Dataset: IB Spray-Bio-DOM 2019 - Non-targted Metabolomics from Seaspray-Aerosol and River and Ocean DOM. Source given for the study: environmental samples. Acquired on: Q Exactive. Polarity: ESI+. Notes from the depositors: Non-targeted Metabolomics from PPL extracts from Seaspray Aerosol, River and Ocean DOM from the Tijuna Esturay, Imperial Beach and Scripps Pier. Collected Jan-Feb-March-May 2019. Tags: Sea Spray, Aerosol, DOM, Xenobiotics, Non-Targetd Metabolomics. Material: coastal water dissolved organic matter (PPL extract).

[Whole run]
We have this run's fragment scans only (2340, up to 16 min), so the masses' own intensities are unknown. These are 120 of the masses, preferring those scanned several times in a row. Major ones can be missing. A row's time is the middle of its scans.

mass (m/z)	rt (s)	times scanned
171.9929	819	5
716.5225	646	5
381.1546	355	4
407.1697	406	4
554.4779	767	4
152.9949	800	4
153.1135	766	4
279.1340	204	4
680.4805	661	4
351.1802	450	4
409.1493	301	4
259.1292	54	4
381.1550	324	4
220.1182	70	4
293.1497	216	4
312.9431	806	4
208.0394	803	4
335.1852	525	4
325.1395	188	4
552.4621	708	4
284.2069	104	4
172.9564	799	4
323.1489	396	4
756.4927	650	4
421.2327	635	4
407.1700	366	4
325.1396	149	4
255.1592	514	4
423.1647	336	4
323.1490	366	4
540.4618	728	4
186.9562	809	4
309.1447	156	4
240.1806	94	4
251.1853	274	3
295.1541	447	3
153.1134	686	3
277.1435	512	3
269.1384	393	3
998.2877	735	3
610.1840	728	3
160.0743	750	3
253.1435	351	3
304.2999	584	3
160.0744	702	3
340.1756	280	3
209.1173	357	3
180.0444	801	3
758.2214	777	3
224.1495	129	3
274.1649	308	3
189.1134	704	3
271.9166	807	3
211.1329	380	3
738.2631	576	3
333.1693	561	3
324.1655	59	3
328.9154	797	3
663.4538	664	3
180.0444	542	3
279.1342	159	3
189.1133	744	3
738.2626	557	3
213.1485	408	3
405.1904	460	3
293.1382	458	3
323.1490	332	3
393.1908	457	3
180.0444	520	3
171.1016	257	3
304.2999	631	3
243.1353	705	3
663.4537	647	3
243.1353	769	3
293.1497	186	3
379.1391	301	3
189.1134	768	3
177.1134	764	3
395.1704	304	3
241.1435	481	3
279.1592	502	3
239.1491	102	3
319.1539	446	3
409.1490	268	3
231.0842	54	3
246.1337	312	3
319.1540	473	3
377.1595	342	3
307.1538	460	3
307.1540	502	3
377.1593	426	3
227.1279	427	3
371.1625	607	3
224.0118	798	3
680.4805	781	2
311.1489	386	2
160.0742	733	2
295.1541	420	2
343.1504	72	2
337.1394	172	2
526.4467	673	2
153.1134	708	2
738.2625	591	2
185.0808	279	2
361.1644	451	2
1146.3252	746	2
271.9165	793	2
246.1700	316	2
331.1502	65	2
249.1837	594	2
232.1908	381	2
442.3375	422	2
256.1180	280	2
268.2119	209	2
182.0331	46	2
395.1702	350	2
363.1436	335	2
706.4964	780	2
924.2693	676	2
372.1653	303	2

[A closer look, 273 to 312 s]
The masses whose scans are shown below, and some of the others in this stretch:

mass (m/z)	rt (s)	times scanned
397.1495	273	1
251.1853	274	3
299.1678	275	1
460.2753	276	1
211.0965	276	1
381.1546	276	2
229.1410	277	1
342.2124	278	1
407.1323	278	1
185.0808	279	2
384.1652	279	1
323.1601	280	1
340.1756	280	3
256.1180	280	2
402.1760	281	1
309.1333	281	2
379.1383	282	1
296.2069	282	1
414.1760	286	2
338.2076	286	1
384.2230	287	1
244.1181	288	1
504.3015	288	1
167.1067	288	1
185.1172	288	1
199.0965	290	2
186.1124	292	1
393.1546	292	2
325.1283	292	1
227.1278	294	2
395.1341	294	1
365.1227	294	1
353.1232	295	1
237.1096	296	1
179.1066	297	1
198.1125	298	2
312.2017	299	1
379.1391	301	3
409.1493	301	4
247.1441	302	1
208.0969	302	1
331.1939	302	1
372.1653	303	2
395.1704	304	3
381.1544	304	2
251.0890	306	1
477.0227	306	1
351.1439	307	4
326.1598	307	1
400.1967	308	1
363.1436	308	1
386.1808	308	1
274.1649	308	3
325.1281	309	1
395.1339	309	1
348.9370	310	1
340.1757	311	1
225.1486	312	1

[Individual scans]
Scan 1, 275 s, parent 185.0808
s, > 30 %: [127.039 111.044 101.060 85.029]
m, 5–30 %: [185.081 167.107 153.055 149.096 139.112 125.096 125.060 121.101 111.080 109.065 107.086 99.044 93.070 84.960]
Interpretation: Assigned ions: 127.039 C6H7O3+, 111.044 C6H7O2+, 85.029 C4H5O2+. Ion formula C9H13O4+; adduct and structure open.

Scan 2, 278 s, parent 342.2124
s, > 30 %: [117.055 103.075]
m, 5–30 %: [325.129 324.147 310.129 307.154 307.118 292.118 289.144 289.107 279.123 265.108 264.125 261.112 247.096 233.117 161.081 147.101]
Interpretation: Fragments: 147.101 C7H15O3+, 117.055 C5H9O3+, 103.075 C5H11O2+. Likely formula C14H28O8 ([M+NH4]+, ion C14H32NO8+).

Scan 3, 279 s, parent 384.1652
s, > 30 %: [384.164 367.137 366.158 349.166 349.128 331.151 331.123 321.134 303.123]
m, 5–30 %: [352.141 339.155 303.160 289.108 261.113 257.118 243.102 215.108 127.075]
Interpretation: Fragments: 349.128 C18H21O7+, 321.134 C17H21O6+, 303.123 C17H19O5+. Likely formula C18H22O8 ([M+NH4]+, ion C18H26NO8+).

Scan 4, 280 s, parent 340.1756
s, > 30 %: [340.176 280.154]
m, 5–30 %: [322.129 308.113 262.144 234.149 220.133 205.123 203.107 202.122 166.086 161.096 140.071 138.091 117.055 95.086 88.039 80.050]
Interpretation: Assigned product ions: 280.154 C15H22NO4+, 166.086 C9H12NO2+, 140.071 C7H10NO2+, 138.091 C8H12NO+, 88.039 C3H6NO2+, 80.050 C5H6N+. Likely formula C17H25NO6 ([M+H]+, ion C17H26NO6+).

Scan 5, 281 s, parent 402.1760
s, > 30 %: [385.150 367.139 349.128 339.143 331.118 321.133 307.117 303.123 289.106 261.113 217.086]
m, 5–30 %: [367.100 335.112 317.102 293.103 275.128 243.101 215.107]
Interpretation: Fragments: 367.139 C18H23O8+, 349.128 C18H21O7+. Likely formula C18H24O9 ([M+NH4]+, ion C18H28NO9+).

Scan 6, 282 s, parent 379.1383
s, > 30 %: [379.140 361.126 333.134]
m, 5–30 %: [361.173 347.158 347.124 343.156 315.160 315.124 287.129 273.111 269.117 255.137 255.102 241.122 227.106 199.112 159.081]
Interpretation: Fragments: 333.134 C18H21O6+, 315.124 C18H19O5+. Ion formula C19H23O8+; adduct and structure open.

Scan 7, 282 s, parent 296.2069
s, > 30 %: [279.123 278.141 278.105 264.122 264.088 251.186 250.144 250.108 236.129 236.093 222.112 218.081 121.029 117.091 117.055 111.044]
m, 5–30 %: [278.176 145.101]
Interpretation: Ion formula C13H30NO6+; adduct and structure open. This scan alone may not settle the call. Much of the strong signal is not assigned to this ion.

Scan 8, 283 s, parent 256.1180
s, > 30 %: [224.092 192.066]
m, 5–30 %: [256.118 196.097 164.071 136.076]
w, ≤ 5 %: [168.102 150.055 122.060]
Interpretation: Assigned product ions: 224.092 C11H14NO4+, 196.097 C10H14NO3+, 192.066 C10H10NO3+, 164.071 C9H10NO2+. Ion formula C12H18NO5+; adduct and structure open.

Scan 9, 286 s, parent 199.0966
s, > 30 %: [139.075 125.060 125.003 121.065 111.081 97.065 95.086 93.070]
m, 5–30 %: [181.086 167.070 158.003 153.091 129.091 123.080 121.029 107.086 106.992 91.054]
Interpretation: Fragments: 139.075 C8H11O2+, 125.060 C7H9O2+, 121.065 C8H9O+, 111.081 C7H11O+, 95.086 C7H11+, 93.070 C7H9+. Likely formula C10H14O4 ([M+H]+, ion C10H15O4+).

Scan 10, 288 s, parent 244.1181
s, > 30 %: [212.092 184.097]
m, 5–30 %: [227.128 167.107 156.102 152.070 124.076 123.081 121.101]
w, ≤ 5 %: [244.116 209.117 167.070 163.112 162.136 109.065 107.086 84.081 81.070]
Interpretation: Fragment formulas: 212.092 C10H14NO4+, 184.097 C9H14NO3+. Likely formula C11H17NO5 ([M+H]+, ion C11H18NO5+).

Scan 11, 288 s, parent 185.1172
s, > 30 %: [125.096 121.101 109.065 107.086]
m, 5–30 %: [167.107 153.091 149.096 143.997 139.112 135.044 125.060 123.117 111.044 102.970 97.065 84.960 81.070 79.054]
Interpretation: Fragment formulas: 125.096 C8H13O+, 121.101 C9H13+, 109.065 C7H9O+, 107.086 C8H11+. Ion formula C10H17O3+; adduct and structure open.

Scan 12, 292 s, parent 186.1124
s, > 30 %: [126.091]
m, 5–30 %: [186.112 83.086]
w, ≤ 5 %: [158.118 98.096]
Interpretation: Assigned product ions: 126.091 C7H12NO+, 98.096 C6H12N+, 83.086 C6H11+. Likely formula C9H15NO3 ([M+H]+, ion C9H16NO3+).

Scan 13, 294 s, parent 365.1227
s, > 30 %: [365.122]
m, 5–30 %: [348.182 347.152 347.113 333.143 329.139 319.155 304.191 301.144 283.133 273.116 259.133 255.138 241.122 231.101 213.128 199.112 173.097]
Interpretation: Neutral losses: H2O to 347.113.

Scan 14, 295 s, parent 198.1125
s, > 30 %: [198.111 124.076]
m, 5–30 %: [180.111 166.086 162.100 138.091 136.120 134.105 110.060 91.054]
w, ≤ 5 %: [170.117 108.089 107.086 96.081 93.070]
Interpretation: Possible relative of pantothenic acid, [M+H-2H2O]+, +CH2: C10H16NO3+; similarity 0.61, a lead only. Formula candidates: C10H16NO3+, score 0.51. If right, neutral C10H15NO3, [M+H]+. Under C10H16NO3+: peaks explained: 138.091 C8H12NO+, 124.076 C7H10NO+, 91.054 C7H7+. Neutral losses: CH4O to 166.086, C2H4O2 to 138.091.

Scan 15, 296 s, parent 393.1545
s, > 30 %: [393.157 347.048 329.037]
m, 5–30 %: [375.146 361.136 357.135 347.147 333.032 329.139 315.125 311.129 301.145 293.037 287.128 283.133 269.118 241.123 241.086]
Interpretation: Peaks explained: 329.139 C19H21O5+, 311.129 C19H19O4+. Likely formula C20H24O8 ([M+H]+, ion C20H25O8+). Much of the strong signal is not assigned to this ion.

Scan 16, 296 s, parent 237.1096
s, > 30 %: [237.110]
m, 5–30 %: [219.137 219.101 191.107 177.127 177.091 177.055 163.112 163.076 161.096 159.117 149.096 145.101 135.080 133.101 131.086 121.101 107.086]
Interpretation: Likely formula C11H18O4 ([M+Na]+, ion C11H18NaO4+). This ion alone may not settle the call.

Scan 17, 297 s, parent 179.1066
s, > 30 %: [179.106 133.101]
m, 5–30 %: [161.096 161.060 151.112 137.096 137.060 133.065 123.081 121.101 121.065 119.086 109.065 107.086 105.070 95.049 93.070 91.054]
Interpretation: Appears at about the same time as scan 16, and the two masses fit one molecule, C11H18O4, as [M+Na]+ there and [M+H-2H2O]+ here. The ion is then C11H15O2+.

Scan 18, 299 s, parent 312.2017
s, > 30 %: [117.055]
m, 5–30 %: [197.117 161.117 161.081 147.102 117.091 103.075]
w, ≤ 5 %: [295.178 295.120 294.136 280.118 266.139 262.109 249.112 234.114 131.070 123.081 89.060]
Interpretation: Fragment formulas: 147.102 C7H15O3+, 117.091 C6H13O2+, 117.055 C5H9O3+, 103.075 C5H11O2+. Likely formula C13H26O7 ([M+NH4]+, ion C13H30NO7+). Likely class: Carboxylic acids and derivatives.
Structure candidates for C13H26O7 [M+NH4]+, most likely first: CCOCCOCCOCCOCCOCC(=O)OC (0.23) | CCOC(=O)COCCOCCOCCOCCOC (0.06) | none of these (0.71)

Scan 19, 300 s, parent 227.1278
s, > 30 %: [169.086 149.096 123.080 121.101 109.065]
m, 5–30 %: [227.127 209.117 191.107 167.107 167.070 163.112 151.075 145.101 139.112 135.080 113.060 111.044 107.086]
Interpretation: Assigned ions: 191.107 C12H15O2+, 169.086 C9H13O3+, 149.096 C10H13O+, 123.080 C8H11O+, 121.101 C9H13+, 109.065 C7H9O+. Likely formula C12H18O4 ([M+H]+, ion C12H19O4+).

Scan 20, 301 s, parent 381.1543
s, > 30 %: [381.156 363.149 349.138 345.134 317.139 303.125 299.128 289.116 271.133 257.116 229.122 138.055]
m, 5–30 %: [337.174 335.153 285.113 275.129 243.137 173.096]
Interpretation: Peaks explained: 345.134 C19H21O6+, 317.139 C18H21O5+, 271.133 C17H19O3+. Likely formula C19H24O8 ([M+H]+, ion C19H25O8+).

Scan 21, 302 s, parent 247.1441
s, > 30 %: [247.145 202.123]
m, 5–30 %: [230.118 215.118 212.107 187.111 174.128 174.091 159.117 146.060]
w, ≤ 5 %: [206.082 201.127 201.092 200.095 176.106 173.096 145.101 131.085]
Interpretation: Ion formula C14H19N2O2+; adduct and structure open.

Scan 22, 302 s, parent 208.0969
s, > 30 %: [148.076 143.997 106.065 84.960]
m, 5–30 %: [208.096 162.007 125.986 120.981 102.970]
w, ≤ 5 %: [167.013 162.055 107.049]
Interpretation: Ion formula C11H14NO3+; adduct and structure open. This scan alone may not settle the call. Much of the strong signal is not assigned to this ion.

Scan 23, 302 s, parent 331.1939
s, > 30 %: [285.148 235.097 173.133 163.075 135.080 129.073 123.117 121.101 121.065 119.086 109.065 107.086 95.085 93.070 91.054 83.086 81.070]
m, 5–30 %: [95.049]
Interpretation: Formula candidates: C17H31O4S+, score 0.58. If right, neutral C17H30O4S, [M+H]+. Under C17H31O4S+: assigned product ions: 173.133 C13H17+, 93.070 C7H9+, 81.070 C6H9+.

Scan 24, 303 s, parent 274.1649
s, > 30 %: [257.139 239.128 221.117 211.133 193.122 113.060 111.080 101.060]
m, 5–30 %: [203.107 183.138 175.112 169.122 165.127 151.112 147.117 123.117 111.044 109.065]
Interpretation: Assigned ions: 239.128 C13H19O4+, 221.117 C13H17O3+, 211.133 C12H19O3+, 193.122 C12H17O2+, 113.060 C6H9O2+, 111.080 C7H11O+. Ion formula C13H24NO5+; adduct and structure open.

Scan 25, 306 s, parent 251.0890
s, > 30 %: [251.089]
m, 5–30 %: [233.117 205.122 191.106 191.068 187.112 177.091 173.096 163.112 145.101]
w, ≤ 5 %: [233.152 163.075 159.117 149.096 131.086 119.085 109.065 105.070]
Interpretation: Peaks explained: 191.068 C9H12NaO3+, 177.091 C11H13O2+, 163.075 C10H11O2+. Likely formula C11H16O5 ([M+Na]+, ion C11H16NaO5+).

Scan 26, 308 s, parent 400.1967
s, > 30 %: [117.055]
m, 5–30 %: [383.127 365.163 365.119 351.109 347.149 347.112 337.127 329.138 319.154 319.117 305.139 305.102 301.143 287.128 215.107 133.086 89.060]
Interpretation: Likely formula C19H26O8 ([M+NH4]+, ion C19H30NO8+). This scan alone may not settle the call.

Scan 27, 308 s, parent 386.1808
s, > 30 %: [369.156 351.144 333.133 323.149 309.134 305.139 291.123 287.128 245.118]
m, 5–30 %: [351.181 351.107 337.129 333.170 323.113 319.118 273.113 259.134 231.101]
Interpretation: Assigned product ions: 351.144 C18H23O7+, 333.133 C18H21O6+, 323.149 C17H23O6+, 305.139 C17H21O5+, 291.123 C16H19O5+, 287.128 C17H19O4+. Likely formula C18H24O8 ([M+NH4]+, ion C18H28NO8+).

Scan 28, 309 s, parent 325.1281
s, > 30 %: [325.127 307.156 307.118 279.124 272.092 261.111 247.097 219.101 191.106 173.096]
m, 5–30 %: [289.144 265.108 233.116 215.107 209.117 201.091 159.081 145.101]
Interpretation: Peaks explained: 307.118 C16H19O6+, 247.097 C14H15O4+, 219.101 C13H15O3+. Likely formula C16H20O7 ([M+H]+, ion C16H21O7+).

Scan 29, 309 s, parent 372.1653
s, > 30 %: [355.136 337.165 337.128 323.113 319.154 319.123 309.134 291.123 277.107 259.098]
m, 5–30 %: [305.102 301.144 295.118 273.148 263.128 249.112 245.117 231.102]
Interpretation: Assigned product ions: 337.128 C17H21O7+, 309.134 C16H21O6+, 291.123 C16H19O5+. Likely formula C17H22O8 ([M+NH4]+, ion C17H26NO8+).

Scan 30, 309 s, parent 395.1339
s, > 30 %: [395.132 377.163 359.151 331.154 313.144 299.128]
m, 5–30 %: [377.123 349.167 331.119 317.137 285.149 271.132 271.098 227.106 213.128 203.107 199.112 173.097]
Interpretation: Assigned ions: 299.128 C18H19O4+, 199.112 C14H15O+. Likely formula C19H22O9 ([M+H]+, ion C19H23O9+).

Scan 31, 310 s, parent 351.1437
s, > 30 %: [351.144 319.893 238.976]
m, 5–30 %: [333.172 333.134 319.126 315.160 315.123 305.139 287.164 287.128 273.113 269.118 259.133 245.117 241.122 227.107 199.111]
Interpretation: Fragment formulas: 333.134 C18H21O6+, 305.139 C17H21O5+, 287.128 C17H19O4+, 259.133 C16H19O3+. Likely formula C18H22O7 ([M+H]+, ion C18H23O7+).

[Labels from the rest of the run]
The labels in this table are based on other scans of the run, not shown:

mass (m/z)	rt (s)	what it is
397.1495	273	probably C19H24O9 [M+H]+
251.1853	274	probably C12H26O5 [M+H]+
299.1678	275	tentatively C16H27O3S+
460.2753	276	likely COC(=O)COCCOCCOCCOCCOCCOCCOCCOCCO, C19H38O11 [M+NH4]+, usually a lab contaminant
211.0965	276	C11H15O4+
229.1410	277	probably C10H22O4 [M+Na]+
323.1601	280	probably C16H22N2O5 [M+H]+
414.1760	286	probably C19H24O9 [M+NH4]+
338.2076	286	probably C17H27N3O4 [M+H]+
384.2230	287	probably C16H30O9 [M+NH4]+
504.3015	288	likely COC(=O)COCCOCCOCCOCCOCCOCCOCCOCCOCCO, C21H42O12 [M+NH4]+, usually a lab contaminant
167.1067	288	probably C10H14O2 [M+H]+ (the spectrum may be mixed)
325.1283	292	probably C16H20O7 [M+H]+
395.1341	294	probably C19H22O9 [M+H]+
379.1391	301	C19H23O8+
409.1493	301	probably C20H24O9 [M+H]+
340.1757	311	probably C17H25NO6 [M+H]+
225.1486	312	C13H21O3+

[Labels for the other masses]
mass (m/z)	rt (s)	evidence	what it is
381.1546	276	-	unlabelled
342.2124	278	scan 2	probably C14H28O8 [M+NH4]+
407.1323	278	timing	probably [M+Na]+ of the molecule that gives 402.1760 (C18H24O9)
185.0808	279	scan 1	C9H13O4+
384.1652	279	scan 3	probably C18H22O8 [M+NH4]+
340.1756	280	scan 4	probably C17H25NO6 [M+H]+
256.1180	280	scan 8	C12H18NO5+
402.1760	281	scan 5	probably C18H24O9 [M+NH4]+
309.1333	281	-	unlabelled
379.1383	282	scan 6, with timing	probably [M+H-H2O]+ of the molecule that gives 414.1760 (C19H24O9)
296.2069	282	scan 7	probably C13H30NO6+ (the spectrum may be mixed)
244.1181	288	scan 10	probably C11H17NO5 [M+H]+
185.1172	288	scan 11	C10H17O3+
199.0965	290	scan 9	probably C10H14O4 [M+H]+
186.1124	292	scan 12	probably C9H15NO3 [M+H]+
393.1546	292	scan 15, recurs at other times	probably C20H24O8 [M+H]+ (the spectrum may be mixed) (perhaps background, or a peak's tail)
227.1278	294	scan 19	probably C12H18O4 [M+H]+
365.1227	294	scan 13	unlabelled
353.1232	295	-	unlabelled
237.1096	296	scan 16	probably C11H18O4 [M+Na]+
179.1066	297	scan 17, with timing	probably [M+H-2H2O]+ of the molecule that gives 237.1096 (C11H18O4)
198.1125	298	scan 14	unlabelled
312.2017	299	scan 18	probably C13H26O7 [M+NH4]+
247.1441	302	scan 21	C14H19N2O2+
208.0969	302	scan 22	probably C11H14NO3+ (the spectrum may be mixed)
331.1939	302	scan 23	unlabelled
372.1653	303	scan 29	probably C17H22O8 [M+NH4]+
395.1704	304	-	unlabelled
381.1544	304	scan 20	probably C19H24O8 [M+H]+
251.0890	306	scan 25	probably C11H16O5 [M+Na]+
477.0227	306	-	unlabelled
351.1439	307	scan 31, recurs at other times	probably C18H22O7 [M+H]+ (perhaps background, or a peak's tail)
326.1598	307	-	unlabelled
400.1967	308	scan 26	probably C19H26O8 [M+NH4]+
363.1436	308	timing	probably [M+H-H2O]+ of the molecule that gives 381.1544 (C19H24O8)
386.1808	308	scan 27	probably C18H24O8 [M+NH4]+
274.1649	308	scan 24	C13H24NO5+
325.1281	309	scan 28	probably C16H20O7 [M+H]+
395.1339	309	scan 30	probably C19H22O9 [M+H]+
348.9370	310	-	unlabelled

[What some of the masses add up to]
- At 281 s, 2 masses probably come from one molecule, C18H24O9: 402.1760 [M+NH4]+ and 407.1323 [M+Na]+.
- At 286 s, 2 masses probably come from one molecule, C19H24O9: 414.1760 [M+NH4]+ and 379.1383 [M+H-H2O]+.
- At 296 s, 2 masses probably come from one molecule, C11H18O4: 237.1096 [M+Na]+ and 179.1066 [M+H-2H2O]+.
- At 304 s, 2 masses probably come from one molecule, C19H24O8: 381.1544 [M+H]+ and 363.1436 [M+H-H2O]+.